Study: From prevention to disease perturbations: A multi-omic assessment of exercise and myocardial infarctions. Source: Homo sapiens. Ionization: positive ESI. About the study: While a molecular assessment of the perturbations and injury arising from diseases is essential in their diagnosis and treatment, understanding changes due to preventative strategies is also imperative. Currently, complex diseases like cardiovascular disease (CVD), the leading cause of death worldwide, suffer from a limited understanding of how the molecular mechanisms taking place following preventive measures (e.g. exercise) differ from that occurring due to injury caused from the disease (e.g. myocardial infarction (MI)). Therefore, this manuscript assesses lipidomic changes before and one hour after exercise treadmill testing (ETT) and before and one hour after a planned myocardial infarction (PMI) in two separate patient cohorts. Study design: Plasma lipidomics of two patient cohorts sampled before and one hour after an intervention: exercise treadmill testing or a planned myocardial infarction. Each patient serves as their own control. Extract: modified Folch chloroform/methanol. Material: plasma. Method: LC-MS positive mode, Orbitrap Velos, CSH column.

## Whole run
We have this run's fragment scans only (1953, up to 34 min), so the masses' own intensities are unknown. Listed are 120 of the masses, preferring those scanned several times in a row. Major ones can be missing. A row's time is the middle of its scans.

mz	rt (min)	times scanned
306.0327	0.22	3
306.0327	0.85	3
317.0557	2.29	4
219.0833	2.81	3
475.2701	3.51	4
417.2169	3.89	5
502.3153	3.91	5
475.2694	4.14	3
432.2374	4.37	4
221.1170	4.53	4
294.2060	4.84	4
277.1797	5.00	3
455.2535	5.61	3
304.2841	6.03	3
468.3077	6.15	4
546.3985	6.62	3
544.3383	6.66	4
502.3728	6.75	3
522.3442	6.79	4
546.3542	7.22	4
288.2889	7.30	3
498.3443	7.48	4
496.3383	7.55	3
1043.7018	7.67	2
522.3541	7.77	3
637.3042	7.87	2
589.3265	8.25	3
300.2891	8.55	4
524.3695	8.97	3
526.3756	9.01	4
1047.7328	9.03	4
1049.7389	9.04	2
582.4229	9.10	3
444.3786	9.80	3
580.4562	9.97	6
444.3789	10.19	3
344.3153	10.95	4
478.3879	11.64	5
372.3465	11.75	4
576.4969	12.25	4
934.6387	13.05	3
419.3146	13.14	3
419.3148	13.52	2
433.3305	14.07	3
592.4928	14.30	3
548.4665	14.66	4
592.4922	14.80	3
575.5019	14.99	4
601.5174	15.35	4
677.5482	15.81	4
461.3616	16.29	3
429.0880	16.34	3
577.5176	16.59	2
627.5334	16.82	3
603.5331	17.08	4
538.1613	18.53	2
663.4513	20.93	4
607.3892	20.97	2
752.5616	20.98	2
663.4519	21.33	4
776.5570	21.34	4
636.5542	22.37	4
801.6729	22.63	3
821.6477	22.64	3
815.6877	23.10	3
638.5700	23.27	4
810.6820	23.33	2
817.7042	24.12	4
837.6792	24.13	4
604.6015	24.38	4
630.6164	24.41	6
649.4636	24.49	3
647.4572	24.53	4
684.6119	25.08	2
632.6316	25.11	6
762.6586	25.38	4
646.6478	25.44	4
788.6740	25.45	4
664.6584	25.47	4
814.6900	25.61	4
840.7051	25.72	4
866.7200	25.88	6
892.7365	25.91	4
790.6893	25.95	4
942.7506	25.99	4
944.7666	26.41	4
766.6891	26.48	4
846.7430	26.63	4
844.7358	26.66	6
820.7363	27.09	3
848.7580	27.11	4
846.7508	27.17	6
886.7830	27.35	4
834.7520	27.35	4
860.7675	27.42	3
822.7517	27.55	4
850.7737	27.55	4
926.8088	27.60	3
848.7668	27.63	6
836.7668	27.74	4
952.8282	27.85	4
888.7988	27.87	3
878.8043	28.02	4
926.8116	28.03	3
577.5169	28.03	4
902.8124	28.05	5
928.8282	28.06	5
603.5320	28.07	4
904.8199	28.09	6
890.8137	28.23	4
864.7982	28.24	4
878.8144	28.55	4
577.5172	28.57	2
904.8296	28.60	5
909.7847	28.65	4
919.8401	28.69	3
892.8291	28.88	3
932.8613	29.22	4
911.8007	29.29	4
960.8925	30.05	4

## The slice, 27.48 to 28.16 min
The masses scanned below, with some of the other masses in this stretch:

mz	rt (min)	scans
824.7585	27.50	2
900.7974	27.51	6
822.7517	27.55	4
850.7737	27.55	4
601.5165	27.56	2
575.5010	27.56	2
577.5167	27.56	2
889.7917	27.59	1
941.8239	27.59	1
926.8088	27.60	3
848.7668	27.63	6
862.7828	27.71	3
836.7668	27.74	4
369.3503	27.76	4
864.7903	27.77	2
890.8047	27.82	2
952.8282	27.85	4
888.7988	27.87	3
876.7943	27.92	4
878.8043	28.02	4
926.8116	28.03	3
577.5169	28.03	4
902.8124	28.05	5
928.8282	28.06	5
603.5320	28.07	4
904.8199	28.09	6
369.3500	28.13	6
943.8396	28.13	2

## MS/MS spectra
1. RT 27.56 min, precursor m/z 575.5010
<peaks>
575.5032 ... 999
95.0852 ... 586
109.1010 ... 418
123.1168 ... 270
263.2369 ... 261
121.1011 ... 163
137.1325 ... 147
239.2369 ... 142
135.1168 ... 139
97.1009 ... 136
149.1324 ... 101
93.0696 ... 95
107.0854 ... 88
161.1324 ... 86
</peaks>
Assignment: Ion C37H67O4+, likely [M+H-H2O]+ of C37H68O5; structure open. Class: Glycerolipids.
Peaks:
  m/z 93.0696 C7H9+
  m/z 95.0852 C7H11+
  m/z 97.1009 C7H13+
  m/z 107.0854 C8H11+
  m/z 109.1010 C8H13+
  m/z 121.1011 C9H13+
  m/z 123.1168 C9H15+
  m/z 135.1168 C10H15+
  m/z 137.1325 C10H17+
  m/z 149.1324 C11H17+
  m/z 161.1324 C12H17+
  m/z 239.2369 C16H31O+
  m/z 263.2369 C18H31O+
  m/z 575.5032 C37H67O4+ precursor

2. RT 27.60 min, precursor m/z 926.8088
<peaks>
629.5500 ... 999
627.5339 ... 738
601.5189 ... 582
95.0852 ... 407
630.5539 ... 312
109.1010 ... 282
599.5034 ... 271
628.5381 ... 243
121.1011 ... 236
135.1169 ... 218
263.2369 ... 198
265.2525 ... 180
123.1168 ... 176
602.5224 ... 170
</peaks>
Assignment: Best ion formula, uncertain: C59H108NO6+.
Peaks:
  m/z 95.0852 C7H11+
  m/z 109.1010 C8H13+
  m/z 121.1011 C9H13+
  m/z 123.1168 C9H15+
  m/z 135.1169 C10H15+
  m/z 263.2369 C18H31O+
  m/z 265.2525 C18H33O+
  m/z 599.5034 C39H67O4+
  m/z 601.5189 C39H69O4+
  m/z 627.5339 C41H71O4+
  m/z 629.5500 C41H73O4+

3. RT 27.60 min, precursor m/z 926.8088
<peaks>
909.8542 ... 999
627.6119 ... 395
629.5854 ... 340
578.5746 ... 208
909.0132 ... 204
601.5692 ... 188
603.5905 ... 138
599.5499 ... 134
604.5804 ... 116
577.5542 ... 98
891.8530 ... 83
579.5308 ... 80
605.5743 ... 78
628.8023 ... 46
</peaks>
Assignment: Ion formula C59H106NO6+; adduct and structure open. The selected precursor is its M+2 isotope peak.

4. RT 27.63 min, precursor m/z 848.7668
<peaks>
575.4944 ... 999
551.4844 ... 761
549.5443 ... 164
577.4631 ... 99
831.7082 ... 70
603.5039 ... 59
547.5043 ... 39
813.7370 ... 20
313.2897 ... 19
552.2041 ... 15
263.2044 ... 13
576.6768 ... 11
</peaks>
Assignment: Ion formula C53H102NO6+; adduct and structure open.

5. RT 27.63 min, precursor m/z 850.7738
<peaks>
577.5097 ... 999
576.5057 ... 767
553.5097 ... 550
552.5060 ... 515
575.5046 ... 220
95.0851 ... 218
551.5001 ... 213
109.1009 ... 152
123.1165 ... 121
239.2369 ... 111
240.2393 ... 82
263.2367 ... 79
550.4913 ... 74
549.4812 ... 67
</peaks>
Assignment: Ion formula C53H102NO6+; adduct and structure open. The selected precursor is its M+2 isotope peak.

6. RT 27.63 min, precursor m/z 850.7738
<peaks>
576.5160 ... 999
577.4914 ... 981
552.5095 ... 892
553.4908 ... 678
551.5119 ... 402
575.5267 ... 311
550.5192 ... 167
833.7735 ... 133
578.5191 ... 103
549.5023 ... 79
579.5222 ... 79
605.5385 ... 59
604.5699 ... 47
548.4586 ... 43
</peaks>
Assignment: Best ion formula, uncertain: C53H102NO6+. The selected precursor is its M+2 isotope peak.

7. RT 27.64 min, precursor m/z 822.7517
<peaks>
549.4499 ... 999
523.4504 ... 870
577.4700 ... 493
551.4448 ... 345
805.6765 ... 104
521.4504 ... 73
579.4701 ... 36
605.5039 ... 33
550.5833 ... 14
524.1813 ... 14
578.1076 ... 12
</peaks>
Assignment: Best ion formula, uncertain: C51H100NO6+. A better scan would help confirm this. Some main peaks are unassigned, so the spectrum may be mixed.

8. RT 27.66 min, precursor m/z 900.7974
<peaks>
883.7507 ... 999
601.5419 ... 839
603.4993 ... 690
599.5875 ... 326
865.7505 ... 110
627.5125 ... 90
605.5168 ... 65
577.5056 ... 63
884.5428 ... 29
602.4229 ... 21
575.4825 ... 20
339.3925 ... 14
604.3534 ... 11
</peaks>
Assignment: Best ion formula, uncertain: C57H106NO6+.
Peaks:
  m/z 603.4993 C38H67O5+

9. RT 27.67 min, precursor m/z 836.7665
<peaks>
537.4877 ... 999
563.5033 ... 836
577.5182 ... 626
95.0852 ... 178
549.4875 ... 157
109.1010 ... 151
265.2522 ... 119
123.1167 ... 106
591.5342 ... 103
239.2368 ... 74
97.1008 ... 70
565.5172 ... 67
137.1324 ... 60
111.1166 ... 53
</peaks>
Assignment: Lipid: TG 49:1 (C52H98O6, [M+NH4]+).
Peaks:
  m/z 95.0852 C7H11+
  m/z 97.1008 C7H13+
  m/z 109.1010 C8H13+
  m/z 111.1166 C8H15+
  m/z 123.1167 C9H15+
  m/z 137.1324 C10H17+
  m/z 239.2368 C16H31O+
  m/z 265.2522 C18H33O+
  m/z 537.4877 C34H65O4+
  m/z 549.4875 C35H65O4+
  m/z 563.5033 C36H67O4+
  m/z 565.5172 C36H69O4+
  m/z 577.5182 C37H69O4+
  m/z 591.5342 C38H71O4+

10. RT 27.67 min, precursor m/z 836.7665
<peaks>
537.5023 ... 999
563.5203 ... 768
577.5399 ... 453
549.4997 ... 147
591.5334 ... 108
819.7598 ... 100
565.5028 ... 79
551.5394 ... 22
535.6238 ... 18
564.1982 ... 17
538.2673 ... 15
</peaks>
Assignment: Ion formula C52H102NO6+; adduct and structure open. A better scan would help confirm this.

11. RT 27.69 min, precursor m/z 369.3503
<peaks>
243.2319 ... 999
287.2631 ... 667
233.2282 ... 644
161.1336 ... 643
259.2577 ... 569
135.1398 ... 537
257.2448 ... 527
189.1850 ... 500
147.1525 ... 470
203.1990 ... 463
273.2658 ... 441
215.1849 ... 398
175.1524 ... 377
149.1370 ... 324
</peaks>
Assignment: Ion formula C27H45+; adduct and structure open. A better scan would help confirm this. Some main peaks are unassigned, so the spectrum may be mixed.

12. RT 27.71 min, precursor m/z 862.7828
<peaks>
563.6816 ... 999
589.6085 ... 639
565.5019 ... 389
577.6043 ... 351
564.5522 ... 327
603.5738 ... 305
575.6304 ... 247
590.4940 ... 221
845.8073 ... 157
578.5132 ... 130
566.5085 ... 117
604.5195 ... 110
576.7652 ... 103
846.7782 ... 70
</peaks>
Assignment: Best ion formula, uncertain: C54H104NO6+. A better scan would help confirm this.

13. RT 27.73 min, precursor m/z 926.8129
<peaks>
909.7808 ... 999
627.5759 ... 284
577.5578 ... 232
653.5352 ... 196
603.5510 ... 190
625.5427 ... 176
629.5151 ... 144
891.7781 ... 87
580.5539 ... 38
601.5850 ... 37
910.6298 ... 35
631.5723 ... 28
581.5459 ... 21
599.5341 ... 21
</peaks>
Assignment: Best ion formula, uncertain: C59H108NO6+.

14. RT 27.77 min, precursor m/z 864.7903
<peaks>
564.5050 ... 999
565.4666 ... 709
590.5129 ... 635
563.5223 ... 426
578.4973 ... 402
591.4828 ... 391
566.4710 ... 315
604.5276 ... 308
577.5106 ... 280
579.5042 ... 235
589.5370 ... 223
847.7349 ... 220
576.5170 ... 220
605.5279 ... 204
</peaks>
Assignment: Best ion formula, uncertain: C54H104NO6+. The selected precursor is its M+2 isotope peak.

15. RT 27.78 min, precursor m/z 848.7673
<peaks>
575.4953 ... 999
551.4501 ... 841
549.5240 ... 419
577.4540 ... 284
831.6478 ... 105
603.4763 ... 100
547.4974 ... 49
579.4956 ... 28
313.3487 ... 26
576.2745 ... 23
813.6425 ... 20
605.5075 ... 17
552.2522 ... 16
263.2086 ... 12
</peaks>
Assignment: Ion formula C53H102NO6+; adduct and structure open.

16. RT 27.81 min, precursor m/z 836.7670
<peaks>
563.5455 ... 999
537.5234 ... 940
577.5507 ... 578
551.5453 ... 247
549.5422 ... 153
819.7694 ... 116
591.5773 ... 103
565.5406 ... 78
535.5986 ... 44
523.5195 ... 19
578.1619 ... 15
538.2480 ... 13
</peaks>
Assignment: Ion formula C52H102NO6+; adduct and structure open. A better scan would help confirm this.

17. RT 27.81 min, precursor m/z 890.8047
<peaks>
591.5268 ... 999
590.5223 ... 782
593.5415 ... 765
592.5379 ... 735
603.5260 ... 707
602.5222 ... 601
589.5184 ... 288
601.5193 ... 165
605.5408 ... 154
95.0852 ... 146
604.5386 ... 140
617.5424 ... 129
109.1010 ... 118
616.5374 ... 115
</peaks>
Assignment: Best ion formula, uncertain: C56H106NO6+. The selected precursor is its M+2 isotope peak.

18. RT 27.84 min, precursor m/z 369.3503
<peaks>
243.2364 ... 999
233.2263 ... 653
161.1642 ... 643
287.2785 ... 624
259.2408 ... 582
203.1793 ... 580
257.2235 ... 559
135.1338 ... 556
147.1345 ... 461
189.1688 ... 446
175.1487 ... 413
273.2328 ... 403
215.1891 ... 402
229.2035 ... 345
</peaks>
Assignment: Best ion formula, uncertain: C27H45+. A better scan would help confirm this. Some main peaks are unassigned, so the spectrum may be mixed.

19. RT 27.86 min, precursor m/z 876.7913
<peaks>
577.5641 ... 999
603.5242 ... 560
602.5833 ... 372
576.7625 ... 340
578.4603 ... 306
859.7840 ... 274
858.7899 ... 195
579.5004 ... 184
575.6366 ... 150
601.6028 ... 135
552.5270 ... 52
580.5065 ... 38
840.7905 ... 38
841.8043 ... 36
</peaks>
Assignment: Best ion formula, uncertain: C55H104NO6+. The selected precursor is its M+2 isotope peak.

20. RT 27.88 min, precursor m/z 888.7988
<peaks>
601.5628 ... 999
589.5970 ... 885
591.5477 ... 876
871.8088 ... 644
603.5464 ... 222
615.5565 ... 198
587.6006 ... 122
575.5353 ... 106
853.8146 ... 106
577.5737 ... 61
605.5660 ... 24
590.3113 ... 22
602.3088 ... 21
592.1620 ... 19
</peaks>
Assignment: Ion formula C56H106NO6+; adduct and structure open. A better scan would help confirm this.

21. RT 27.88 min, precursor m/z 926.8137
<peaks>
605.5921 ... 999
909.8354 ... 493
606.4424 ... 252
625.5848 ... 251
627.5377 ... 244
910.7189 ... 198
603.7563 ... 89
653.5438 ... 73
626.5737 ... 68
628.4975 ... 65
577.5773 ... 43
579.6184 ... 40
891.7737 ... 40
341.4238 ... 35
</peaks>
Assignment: Ion formula C59H108NO6+; adduct and structure open.

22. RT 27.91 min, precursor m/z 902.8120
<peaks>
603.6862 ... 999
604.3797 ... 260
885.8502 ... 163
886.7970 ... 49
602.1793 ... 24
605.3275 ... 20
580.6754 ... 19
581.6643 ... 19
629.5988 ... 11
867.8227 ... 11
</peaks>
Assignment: Best ion formula, uncertain: C57H108NO6+. A better scan would help confirm this.

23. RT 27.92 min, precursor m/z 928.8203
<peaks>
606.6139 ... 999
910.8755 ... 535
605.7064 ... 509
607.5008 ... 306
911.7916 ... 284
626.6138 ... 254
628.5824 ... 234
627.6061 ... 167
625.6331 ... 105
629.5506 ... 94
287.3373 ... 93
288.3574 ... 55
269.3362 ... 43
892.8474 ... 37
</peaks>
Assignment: Best ion formula, uncertain: C59H108NO6+. The selected precursor is its M+2 isotope peak.

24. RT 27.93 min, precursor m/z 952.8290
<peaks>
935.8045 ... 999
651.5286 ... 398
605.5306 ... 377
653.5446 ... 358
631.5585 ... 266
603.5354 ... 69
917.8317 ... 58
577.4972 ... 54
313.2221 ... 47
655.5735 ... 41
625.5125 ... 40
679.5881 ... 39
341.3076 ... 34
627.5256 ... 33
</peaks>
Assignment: Best ion formula, uncertain: C61H110NO6+.
Peaks:
  m/z 577.4972 C40H65O2+
  m/z 603.5354 C39H71O4+
  m/z 605.5306 C42H69O2+
  m/z 935.8045 C61H107O6+ loss of NH3

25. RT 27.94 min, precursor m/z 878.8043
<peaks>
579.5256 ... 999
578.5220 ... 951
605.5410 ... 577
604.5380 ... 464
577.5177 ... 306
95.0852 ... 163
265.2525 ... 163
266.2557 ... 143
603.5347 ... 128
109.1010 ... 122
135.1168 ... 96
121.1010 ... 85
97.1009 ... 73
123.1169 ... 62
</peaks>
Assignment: Ion formula C55H106NO6+; adduct and structure open. The selected precursor is its M+2 isotope peak.

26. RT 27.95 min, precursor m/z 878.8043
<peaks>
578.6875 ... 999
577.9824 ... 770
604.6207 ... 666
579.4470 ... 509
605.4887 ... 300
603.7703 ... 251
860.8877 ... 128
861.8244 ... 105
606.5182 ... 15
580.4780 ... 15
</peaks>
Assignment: Best ion formula, uncertain: C55H106NO6+. The selected precursor is its M+2 isotope peak.

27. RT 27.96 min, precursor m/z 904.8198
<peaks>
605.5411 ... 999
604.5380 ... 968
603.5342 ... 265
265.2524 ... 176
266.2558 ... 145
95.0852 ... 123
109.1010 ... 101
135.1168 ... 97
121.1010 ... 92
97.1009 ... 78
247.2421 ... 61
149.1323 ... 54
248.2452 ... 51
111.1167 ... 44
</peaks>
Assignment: Best ion formula, uncertain: C57H108NO6+. The selected precursor is its M+2 isotope peak.

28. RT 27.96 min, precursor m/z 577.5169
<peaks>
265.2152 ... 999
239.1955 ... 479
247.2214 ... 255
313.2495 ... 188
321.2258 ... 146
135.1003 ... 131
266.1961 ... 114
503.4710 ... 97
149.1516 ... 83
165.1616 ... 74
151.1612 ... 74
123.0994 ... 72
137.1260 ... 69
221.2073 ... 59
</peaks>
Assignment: Best ion formula, uncertain: C37H69O4+. A better scan would help confirm this.

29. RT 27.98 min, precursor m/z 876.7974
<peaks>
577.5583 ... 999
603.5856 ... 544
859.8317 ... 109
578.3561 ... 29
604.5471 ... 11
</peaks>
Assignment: Ion formula C55H106NO6+; adduct and structure open. A better scan would help confirm this.

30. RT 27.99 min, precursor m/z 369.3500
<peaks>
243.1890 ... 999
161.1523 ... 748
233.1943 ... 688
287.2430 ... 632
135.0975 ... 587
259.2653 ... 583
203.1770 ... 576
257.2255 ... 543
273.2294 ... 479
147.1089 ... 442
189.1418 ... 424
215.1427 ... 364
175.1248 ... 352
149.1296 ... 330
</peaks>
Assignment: Best ion formula, uncertain: C27H45+. A better scan would help confirm this. Some main peaks are unassigned, so the spectrum may be mixed.

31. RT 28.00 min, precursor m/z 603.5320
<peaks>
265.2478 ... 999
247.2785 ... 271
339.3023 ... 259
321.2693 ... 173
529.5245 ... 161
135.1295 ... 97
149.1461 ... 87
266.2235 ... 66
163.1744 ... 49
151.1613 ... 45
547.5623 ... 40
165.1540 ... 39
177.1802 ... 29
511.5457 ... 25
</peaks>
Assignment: Ion formula C39H71O4+; adduct and structure open. A better scan would help confirm this. Some main peaks are unassigned, so the spectrum may be mixed.

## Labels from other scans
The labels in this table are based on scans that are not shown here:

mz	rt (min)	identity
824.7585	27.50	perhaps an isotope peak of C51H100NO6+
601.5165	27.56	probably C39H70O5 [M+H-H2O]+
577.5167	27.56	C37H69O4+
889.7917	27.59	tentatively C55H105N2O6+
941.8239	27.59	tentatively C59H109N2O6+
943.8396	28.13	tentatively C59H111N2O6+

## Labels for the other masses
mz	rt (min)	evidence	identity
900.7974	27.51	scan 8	tentatively C57H106NO6+
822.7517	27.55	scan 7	tentatively C51H100NO6+ (the spectrum may be mixed)
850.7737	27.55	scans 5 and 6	perhaps an isotope peak of C53H102NO6+
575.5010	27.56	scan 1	probably C37H68O5 [M+H-H2O]+
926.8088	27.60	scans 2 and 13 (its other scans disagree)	tentatively C59H108NO6+
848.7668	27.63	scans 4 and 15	probably C53H102NO6+
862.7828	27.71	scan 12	tentatively C54H104NO6+
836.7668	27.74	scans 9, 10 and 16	TG 49:1, C52H98O6 [M+NH4]+
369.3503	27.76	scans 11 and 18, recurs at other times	probably C27H45+ (the spectrum may be mixed) (perhaps background, or a peak's tail)
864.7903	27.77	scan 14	perhaps an isotope peak of C54H104NO6+
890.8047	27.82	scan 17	perhaps an isotope peak of C56H106NO6+
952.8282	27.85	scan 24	tentatively C61H110NO6+
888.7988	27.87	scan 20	probably C56H106NO6+
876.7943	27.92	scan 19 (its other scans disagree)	perhaps an isotope peak of C55H104NO6+
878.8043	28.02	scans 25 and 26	perhaps an isotope peak of C55H106NO6+
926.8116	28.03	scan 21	probably C59H108NO6+
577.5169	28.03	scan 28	tentatively C37H69O4+
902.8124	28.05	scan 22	tentatively C57H108NO6+
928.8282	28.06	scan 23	perhaps an isotope peak of C59H108NO6+
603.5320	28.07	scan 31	probably C39H71O4+ (the spectrum may be mixed)
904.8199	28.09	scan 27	perhaps an isotope peak of C57H108NO6+
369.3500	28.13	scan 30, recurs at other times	tentatively C27H45+ (the spectrum may be mixed) (perhaps background, or a peak's tail)